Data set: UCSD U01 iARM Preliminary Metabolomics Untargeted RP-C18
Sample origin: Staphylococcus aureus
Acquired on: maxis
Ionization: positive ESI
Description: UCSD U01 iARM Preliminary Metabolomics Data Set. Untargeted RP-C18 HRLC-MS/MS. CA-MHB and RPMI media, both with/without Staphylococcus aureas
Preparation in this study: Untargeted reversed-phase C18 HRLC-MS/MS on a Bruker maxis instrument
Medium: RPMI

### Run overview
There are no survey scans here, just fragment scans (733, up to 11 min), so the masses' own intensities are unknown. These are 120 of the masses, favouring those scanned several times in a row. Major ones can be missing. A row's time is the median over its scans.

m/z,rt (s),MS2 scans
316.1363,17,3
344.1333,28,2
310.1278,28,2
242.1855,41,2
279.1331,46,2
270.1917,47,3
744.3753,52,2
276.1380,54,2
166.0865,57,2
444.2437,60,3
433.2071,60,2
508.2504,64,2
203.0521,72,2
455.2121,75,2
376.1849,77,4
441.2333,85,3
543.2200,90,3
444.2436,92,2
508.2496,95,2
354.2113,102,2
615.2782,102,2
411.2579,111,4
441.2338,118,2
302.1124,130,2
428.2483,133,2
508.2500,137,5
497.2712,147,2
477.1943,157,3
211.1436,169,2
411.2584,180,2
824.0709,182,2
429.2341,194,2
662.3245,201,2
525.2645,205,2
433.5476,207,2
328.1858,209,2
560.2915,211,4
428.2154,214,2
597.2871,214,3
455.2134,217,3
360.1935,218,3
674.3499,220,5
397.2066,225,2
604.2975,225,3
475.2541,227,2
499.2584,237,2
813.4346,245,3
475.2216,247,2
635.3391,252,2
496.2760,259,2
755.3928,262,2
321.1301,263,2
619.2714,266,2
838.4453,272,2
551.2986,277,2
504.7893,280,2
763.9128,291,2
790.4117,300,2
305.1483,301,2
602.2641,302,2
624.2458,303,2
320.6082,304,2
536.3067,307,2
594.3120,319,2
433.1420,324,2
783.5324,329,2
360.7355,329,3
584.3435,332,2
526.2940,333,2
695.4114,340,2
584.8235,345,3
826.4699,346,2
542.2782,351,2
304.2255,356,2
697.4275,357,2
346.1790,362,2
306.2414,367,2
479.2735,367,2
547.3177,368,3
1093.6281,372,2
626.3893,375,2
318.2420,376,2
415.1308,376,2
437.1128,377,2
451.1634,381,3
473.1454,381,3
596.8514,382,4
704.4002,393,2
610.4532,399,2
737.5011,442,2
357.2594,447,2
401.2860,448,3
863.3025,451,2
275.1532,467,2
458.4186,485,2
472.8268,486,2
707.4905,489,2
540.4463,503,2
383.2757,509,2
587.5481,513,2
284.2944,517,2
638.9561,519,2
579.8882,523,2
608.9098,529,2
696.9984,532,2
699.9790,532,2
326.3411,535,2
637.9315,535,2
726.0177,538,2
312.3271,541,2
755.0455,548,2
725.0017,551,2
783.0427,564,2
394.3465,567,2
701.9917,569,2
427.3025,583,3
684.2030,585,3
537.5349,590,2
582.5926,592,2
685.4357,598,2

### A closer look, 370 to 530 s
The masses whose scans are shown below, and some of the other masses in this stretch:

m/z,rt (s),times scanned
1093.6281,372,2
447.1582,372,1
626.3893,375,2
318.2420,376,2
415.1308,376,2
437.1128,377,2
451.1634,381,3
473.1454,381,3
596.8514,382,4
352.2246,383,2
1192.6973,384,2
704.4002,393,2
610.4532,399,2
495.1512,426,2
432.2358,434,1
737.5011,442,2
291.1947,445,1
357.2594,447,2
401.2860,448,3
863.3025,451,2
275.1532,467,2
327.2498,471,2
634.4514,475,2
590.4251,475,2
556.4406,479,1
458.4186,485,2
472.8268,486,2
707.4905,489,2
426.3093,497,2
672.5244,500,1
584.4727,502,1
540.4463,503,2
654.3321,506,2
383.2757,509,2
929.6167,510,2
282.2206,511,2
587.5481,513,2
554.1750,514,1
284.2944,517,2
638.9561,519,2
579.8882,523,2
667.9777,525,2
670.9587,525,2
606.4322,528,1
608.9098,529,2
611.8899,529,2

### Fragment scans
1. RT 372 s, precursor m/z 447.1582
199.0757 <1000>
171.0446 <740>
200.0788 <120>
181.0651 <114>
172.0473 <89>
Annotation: Ion C22H27N2O6S+, likely [M+H]+ of C22H26N2O6S; structure open. Estimated probability 0.73. Likely class: Carboxylic acids and derivatives.

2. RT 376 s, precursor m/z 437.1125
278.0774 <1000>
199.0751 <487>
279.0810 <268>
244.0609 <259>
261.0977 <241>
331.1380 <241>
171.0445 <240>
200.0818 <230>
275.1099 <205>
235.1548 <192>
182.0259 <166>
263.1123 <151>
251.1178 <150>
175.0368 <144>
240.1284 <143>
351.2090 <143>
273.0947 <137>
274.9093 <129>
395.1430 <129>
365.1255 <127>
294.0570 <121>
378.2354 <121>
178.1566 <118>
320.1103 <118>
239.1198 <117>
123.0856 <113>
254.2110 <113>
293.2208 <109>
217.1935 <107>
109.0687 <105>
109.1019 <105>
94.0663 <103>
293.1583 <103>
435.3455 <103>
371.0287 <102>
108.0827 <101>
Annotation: Tentatively nafcillin, CCOc1ccc2ccccc2c1C(O)=NC1C(=O)N2C1SC(C)(C)C2C(=O)O (C21H22N2O5S, [M+Na]+). Estimated probability 0.58.
Fragment ions: 263.1123 C15H19O2S+; 109.1019 C8H13+; 108.0827 C7H10N+; 94.0663 C6H8N+
Candidates for C21H22N2O5S [M+Na]+, with the chance of each: nafcillin, CCOc1ccc2ccccc2c1C(O)=NC1C(=O)N2C1SC(C)(C)C2C(=O)O (0.58); not listed (0.42)

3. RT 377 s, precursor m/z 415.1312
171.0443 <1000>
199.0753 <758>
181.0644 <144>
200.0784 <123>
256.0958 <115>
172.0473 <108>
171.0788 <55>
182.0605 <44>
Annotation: Elutes with scan 2, and the two masses fit one molecule, C21H22N2O5S, as [M+Na]+ there and [M+H]+ here. [M+H]+, C21H22N2O5S, CCOc1ccc2ccccc2c1C(=O)NC1C(=O)N2C1SC(C)(C)C2C(=O)O, nafcillin [level 2].
Fragment ions: 256.0958 C15H14NO3+; 182.0605 C12H8NO+

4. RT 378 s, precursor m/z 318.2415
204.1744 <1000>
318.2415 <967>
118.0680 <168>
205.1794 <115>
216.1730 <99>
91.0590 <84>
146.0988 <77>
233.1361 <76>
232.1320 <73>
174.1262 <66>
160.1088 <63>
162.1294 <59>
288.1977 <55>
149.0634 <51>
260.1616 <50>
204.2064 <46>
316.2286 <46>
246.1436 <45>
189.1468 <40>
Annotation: Best ion formula, uncertain: C20H32NO2+. Estimated probability 0.61.
Fragment ions: 318.2415 C20H32NO2+ (precursor); 288.1977 C18H26NO2+ (loss of C2H6); 232.1320 C14H18NO2+ (loss of C6H14); 216.1730 C15H22N+; 204.1744 C14H22N+; 162.1294 C11H16N+; 146.0988 C10H12N+
Candidates for C20H31NO2 [M+H]+, with the chance of each: CC(C)(C)c1cc(N(CC=CO)CC=CO)cc(C(C)(C)C)c1 (0.05); CCN(CC)CC(OC(=O)C1CCCC1)c1ccc(C)c(C)c1 (0.04); drofenine, CCN(CC)CCOC(=O)C(c1ccccc1)C1CCCCC1 (0.03); not listed (0.88)

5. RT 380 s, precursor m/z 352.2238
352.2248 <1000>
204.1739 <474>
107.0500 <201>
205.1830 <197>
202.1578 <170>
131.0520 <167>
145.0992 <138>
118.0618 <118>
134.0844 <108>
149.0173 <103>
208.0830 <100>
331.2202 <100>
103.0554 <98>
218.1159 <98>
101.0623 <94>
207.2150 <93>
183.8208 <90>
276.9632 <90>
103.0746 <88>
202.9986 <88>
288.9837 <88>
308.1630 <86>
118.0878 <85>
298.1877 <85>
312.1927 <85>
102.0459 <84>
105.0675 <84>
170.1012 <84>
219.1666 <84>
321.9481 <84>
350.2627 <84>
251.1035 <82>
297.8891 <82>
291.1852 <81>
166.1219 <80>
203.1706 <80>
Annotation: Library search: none. Tentative formulas, best first: C18H30N3O4+, score 0.12. Small ions: 118.0878 C5H12NO2+.

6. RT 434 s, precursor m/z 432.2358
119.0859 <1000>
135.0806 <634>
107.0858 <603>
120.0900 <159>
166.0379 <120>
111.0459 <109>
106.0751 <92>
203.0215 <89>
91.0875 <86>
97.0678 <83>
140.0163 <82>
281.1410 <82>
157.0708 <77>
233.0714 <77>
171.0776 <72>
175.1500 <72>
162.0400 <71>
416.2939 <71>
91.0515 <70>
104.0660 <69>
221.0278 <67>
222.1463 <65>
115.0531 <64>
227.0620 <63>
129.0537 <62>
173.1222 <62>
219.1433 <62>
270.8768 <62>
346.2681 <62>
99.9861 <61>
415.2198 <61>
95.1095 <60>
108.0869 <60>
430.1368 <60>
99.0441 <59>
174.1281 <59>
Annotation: Best ion formula, uncertain: C24H34NO6+. Estimated probability 0.57.
Fragment ions: 281.1410 C15H21O5+; 175.1500 C13H19+; 174.1281 C12H16N+; 162.0400 C5H8NO5+; 135.0806 C9H11O+; 129.0537 C6H9O3+; 119.0859 C9H11+; 115.0531 C9H7+; 111.0459 C6H7O2+; 107.0858 C8H11+; 99.0441 C5H7O2+

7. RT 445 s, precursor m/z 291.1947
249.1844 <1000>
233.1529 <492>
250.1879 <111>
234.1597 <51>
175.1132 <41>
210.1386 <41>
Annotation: Best ion formula, uncertain: C18H27O3+. Estimated probability 0.59.
Fragment ions: 249.1844 C16H25O2+ (loss of C2H2O); 233.1529 C15H21O2+ (loss of C3H6O); 175.1132 C12H15O+

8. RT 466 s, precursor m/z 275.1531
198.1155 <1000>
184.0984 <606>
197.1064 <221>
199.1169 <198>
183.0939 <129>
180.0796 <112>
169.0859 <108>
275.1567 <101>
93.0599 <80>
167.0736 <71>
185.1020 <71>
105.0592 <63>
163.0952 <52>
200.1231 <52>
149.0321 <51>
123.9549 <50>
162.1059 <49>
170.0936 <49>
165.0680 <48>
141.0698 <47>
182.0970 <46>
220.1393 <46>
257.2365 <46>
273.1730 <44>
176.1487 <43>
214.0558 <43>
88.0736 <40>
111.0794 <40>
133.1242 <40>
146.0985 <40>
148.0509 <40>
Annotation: Likely PTPD, Cc1ccccc1Nc1ccc(Nc2ccccc2)cc1 or a close isomer (C19H18N2, [M+H]+). Estimated probability 0.75.
Fragment ions: 275.1567 C19H19N2+ (precursor); 197.1064 C13H13N2+ (loss of C6H6); 183.0939 C12H11N2+ (loss of C7H8); 182.0970 C13H12N+ (loss of C6H7N); 180.0796 C13H10N+ (loss of C6H9N); 146.0985 C10H12N+; 141.0698 C11H9+
Candidates for C19H18N2 [M+H]+, with the chance of each: PTPD, Cc1ccccc1Nc1ccc(Nc2ccccc2)cc1 (0.43); 2-N-(2-methylphenyl)-1-N-phenylbenzene-1,2-diamine, Cc1ccccc1Nc1ccccc1Nc1ccccc1 (0.11); 2-N-(4-methylphenyl)-1-N-phenylbenzene-1,2-diamine, Cc1ccc(Nc2ccccc2Nc2ccccc2)cc1 (0.05); 2-N-(3-methylphenyl)-1-N-phenylbenzene-1,2-diamine, Cc1cccc(Nc2ccccc2Nc2ccccc2)c1 (0.04); 4-N-(4-methylphenyl)-1-N-phenylbenzene-1,4-diamine, Cc1ccc(Nc2ccc(Nc3ccccc3)cc2)cc1 (0.04); not listed (0.33)

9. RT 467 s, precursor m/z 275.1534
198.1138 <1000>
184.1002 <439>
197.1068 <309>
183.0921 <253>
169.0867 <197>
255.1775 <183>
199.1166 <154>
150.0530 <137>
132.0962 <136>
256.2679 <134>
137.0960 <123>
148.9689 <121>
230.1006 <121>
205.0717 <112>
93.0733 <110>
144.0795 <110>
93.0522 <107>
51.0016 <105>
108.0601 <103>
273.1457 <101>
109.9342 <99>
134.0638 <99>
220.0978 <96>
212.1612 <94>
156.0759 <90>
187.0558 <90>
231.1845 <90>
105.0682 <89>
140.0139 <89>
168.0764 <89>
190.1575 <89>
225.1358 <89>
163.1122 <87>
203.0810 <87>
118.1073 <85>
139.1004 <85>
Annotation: Ion C19H19N2+, likely [M+H]+ of C19H18N2; structure open. Estimated probability 0.96.
Fragment ions: 197.1068 C13H13N2+ (loss of C6H6); 183.0921 C12H11N2+ (loss of C7H8); 144.0795 C10H10N+

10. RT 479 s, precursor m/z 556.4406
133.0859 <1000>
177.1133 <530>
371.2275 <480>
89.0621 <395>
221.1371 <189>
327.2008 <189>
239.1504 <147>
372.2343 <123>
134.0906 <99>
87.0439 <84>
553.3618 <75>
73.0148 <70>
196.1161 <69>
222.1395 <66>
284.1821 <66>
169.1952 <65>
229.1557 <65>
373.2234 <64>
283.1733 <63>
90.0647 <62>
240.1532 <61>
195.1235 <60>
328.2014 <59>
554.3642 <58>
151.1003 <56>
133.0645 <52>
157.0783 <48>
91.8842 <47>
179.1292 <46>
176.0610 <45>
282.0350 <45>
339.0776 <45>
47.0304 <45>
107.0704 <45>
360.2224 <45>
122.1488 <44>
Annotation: Ion C28H62NO9+, likely [M+NH4]+ of C28H58O9; structure open. Estimated probability 0.89.
Fragment ions: 371.2275 C16H35O9+; 327.2008 C14H31O8+; 239.1504 C10H23O6+; 221.1371 C10H21O5+; 195.1235 C8H19O5+; 179.1292 C8H19O4+; 177.1133 C8H17O4+; 169.1952 C12H25+; 133.0859 C6H13O3+; 133.0645 C9H9O+; 107.0704 C4H11O3+; 87.0439 C4H7O2+
Candidates for C28H58O9 [M+NH4]+, with the chance of each: Octaethylene glycol monododecyl ether, CCCCCCCCCCCCOCCOCCOCCOCCOCCOCCOCCOCCO (0.47); CCCCCCOCCOCCOCCOCCOCCOCCOCCOCCOCCCCCC (0.03); not listed (0.50)

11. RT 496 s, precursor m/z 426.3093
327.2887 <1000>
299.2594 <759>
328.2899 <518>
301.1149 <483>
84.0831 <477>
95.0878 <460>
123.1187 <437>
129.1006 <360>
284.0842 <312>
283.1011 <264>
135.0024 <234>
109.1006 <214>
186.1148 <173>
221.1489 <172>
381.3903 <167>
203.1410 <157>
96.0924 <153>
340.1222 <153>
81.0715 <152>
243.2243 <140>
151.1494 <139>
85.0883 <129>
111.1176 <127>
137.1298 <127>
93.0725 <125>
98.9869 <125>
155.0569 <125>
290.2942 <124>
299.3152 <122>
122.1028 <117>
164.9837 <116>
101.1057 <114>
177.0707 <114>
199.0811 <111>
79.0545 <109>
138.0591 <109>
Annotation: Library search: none. No formula scored well. Small ions: 151.1494 C11H19+, 123.1187 C9H15+, 111.1176 C8H15+, 81.0715 C6H9+.

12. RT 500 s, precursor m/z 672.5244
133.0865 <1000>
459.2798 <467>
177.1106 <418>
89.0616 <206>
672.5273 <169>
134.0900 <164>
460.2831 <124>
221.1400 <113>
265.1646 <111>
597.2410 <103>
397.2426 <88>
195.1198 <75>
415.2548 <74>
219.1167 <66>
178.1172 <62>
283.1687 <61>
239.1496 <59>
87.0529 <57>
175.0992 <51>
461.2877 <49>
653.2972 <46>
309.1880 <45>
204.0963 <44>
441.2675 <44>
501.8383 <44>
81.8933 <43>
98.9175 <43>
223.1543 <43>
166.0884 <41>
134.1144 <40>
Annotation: Best ion formula, uncertain: C34H74NO11+. This spectrum alone may not be enough to confirm it. Estimated probability 0.53.
Fragment ions: 672.5273 C34H74NO11+ (precursor); 459.2798 C20H43O11+; 415.2548 C18H39O10+; 309.1880 C21H25O2+; 283.1687 C19H23O2+; 265.1646 C12H25O6+; 239.1496 C10H23O6+; 223.1543 C10H23O5+; 221.1400 C10H21O5+; 219.1167 C17H15+; 195.1198 C15H15+; 166.0884 C9H12NO2+; 133.0865 C6H13O3+; 89.0616 C4H9O2+
Candidates for C34H70O11 [M+NH4]+, with the chance of each: CCCCCCCCCCCCCCOCCOCCOCCOCCOCCOCCOCCOCCOCCOCCO (0.17); not listed (0.83)

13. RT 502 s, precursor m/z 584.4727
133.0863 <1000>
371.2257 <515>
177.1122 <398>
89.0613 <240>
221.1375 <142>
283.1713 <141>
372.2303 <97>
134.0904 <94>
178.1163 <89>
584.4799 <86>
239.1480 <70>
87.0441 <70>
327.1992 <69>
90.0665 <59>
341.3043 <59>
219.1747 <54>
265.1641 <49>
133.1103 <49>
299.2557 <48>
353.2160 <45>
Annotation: Best ion formula, uncertain: C30H66NO9+. Estimated probability 0.66.
Fragment ions: 584.4799 C30H66NO9+ (precursor); 371.2257 C16H35O9+; 327.1992 C14H31O8+; 299.2557 C18H35O3+; 265.1641 C12H25O6+; 239.1480 C10H23O6+; 221.1375 C10H21O5+; 219.1747 C15H23O+; 177.1122 C8H17O4+; 133.0863 C6H13O3+; 89.0613 C4H9O2+; 87.0441 C4H7O2+
Candidates for C30H62O9 [M+NH4]+, with the chance of each: CCCCCCCCCCCCCCOCCOCCOCCOCCOCCOCCOCCOCCO (0.47); not listed (0.53)

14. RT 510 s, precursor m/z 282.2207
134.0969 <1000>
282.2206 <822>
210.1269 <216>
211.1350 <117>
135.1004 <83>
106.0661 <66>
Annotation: Tentatively N-phenyl-4-(2,4,4-trimethylpentan-2-yl)aniline, CC(C)(C)CC(C)(C)c1ccc(Nc2ccccc2)cc1 (C20H27N, [M+H]+). Estimated probability 0.55. Likely class: Benzene and substituted derivatives.
Fragment ions: 282.2206 C20H28N+ (precursor); 210.1269 C15H16N+ (loss of C5H12); 134.0969 C9H12N+; 106.0661 C7H8N+
Candidates for C20H27N [M+H]+, with the chance of each: N-phenyl-4-(2,4,4-trimethylpentan-2-yl)aniline, CC(C)(C)CC(C)(C)c1ccc(Nc2ccccc2)cc1 (0.55); DBDPA, CC(C)(C)c1ccc(Nc2ccc(C(C)(C)C)cc2)cc1 (0.10); 4-(2-methylheptan-2-yl)-N-phenylaniline, CCCCCC(C)(C)c1ccc(Nc2ccccc2)cc1 (0.06); not listed (0.29)

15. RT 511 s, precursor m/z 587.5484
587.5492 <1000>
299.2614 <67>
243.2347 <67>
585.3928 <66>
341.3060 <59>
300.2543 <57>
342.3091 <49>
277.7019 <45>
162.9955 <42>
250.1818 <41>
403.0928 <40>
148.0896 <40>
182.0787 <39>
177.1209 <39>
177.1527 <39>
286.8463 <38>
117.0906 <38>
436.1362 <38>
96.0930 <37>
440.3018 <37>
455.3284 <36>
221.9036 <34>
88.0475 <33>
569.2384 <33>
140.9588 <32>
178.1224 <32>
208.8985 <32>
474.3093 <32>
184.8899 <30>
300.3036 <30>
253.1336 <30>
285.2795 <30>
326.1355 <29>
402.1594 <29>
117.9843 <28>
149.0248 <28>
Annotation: Ion formula C36H72N2NaO2+; adduct and structure open. This ion alone may not settle the call.

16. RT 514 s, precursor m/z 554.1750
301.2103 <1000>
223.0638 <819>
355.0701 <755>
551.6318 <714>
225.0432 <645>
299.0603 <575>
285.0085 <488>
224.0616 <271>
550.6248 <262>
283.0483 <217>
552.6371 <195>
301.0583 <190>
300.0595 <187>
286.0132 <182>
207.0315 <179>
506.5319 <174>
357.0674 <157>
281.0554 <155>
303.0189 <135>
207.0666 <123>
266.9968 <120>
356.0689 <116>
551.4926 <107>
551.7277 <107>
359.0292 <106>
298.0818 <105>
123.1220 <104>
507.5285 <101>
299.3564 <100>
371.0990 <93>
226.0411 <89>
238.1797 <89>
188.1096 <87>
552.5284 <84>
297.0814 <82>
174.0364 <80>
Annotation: Likely siloxane background ion. Estimated probability 0.95.

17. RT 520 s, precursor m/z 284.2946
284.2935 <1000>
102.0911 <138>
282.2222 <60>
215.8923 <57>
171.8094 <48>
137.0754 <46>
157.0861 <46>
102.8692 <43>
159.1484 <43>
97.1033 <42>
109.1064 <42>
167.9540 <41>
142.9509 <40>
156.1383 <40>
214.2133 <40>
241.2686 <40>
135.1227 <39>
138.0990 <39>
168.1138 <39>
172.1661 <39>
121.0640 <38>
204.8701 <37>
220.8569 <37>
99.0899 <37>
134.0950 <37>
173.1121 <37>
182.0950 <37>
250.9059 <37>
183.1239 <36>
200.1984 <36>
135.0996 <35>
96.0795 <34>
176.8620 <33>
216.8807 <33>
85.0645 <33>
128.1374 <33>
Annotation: Best ion formula, uncertain: C18H38NO+.

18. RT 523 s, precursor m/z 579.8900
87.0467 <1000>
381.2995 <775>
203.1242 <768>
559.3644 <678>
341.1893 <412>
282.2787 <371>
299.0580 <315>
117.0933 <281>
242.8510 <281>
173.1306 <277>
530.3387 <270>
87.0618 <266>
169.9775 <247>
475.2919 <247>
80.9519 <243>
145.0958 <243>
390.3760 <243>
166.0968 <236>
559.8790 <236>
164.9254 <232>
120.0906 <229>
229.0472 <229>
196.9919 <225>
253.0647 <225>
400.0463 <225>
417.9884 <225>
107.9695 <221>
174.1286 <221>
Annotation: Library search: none. No formula scored well. Small ions: 145.0958 C6H13N2O2+, 117.0933 C6H13O2+.

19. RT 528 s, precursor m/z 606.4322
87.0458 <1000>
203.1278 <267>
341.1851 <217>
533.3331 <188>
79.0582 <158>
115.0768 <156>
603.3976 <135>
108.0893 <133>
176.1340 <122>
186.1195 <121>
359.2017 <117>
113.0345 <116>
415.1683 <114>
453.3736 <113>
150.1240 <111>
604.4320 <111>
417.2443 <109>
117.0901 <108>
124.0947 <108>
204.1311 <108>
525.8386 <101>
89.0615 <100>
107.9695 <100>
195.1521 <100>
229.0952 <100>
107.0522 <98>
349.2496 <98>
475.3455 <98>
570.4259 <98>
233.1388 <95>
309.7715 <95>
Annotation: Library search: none. No formula scored well. Small ions: 89.0615 C4H9O2+, 87.0458 C4H7O2+.

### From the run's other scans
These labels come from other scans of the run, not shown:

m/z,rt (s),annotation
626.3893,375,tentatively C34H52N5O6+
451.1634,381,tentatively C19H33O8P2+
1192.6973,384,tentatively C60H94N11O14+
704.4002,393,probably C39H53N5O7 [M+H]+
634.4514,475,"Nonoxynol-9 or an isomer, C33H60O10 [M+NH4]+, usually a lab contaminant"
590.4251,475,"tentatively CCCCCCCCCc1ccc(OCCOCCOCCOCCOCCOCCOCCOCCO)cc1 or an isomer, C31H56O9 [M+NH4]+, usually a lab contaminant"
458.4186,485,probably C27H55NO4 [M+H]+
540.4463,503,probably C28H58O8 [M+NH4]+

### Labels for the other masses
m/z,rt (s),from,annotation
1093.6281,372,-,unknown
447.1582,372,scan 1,probably C22H26N2O6S [M+H]+
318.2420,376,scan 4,tentatively C20H32NO2+
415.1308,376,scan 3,"putatively nafcillin, C21H22N2O5S [M+H]+"
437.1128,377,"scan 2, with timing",probably [M+Na]+ of the molecule that gives 415.1308 (putatively nafcillin)
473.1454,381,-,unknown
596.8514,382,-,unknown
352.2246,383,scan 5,unknown
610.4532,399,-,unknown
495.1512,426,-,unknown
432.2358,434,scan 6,tentatively C24H34NO6+
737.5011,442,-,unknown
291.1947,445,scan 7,tentatively C18H27O3+
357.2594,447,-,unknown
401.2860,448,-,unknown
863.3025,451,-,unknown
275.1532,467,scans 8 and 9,"likely PTPD or an isomer, C19H18N2 [M+H]+"
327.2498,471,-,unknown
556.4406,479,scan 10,probably C28H58O9 [M+NH4]+
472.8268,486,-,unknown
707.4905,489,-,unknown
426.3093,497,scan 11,unknown
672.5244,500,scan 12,tentatively C34H74NO11+
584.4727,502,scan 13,tentatively C30H66NO9+
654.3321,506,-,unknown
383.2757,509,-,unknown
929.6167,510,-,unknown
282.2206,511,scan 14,"tentatively N-phenyl-4-(2,4,4-trimethylpentan-2-yl)aniline, C20H27N [M+H]+, usually a lab contaminant"
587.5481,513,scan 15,probably C36H72N2NaO2+
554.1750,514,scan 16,probably a siloxane background ion
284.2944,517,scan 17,tentatively C18H38NO+
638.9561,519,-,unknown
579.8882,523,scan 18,unknown
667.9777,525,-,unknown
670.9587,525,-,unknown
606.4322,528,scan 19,unknown
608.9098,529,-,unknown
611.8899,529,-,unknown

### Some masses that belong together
- At 376 s, 2 masses probably come from one molecule, putatively nafcillin (C21H22N2O5S): 415.1308 [M+H]+ and 437.1128 [M+Na]+.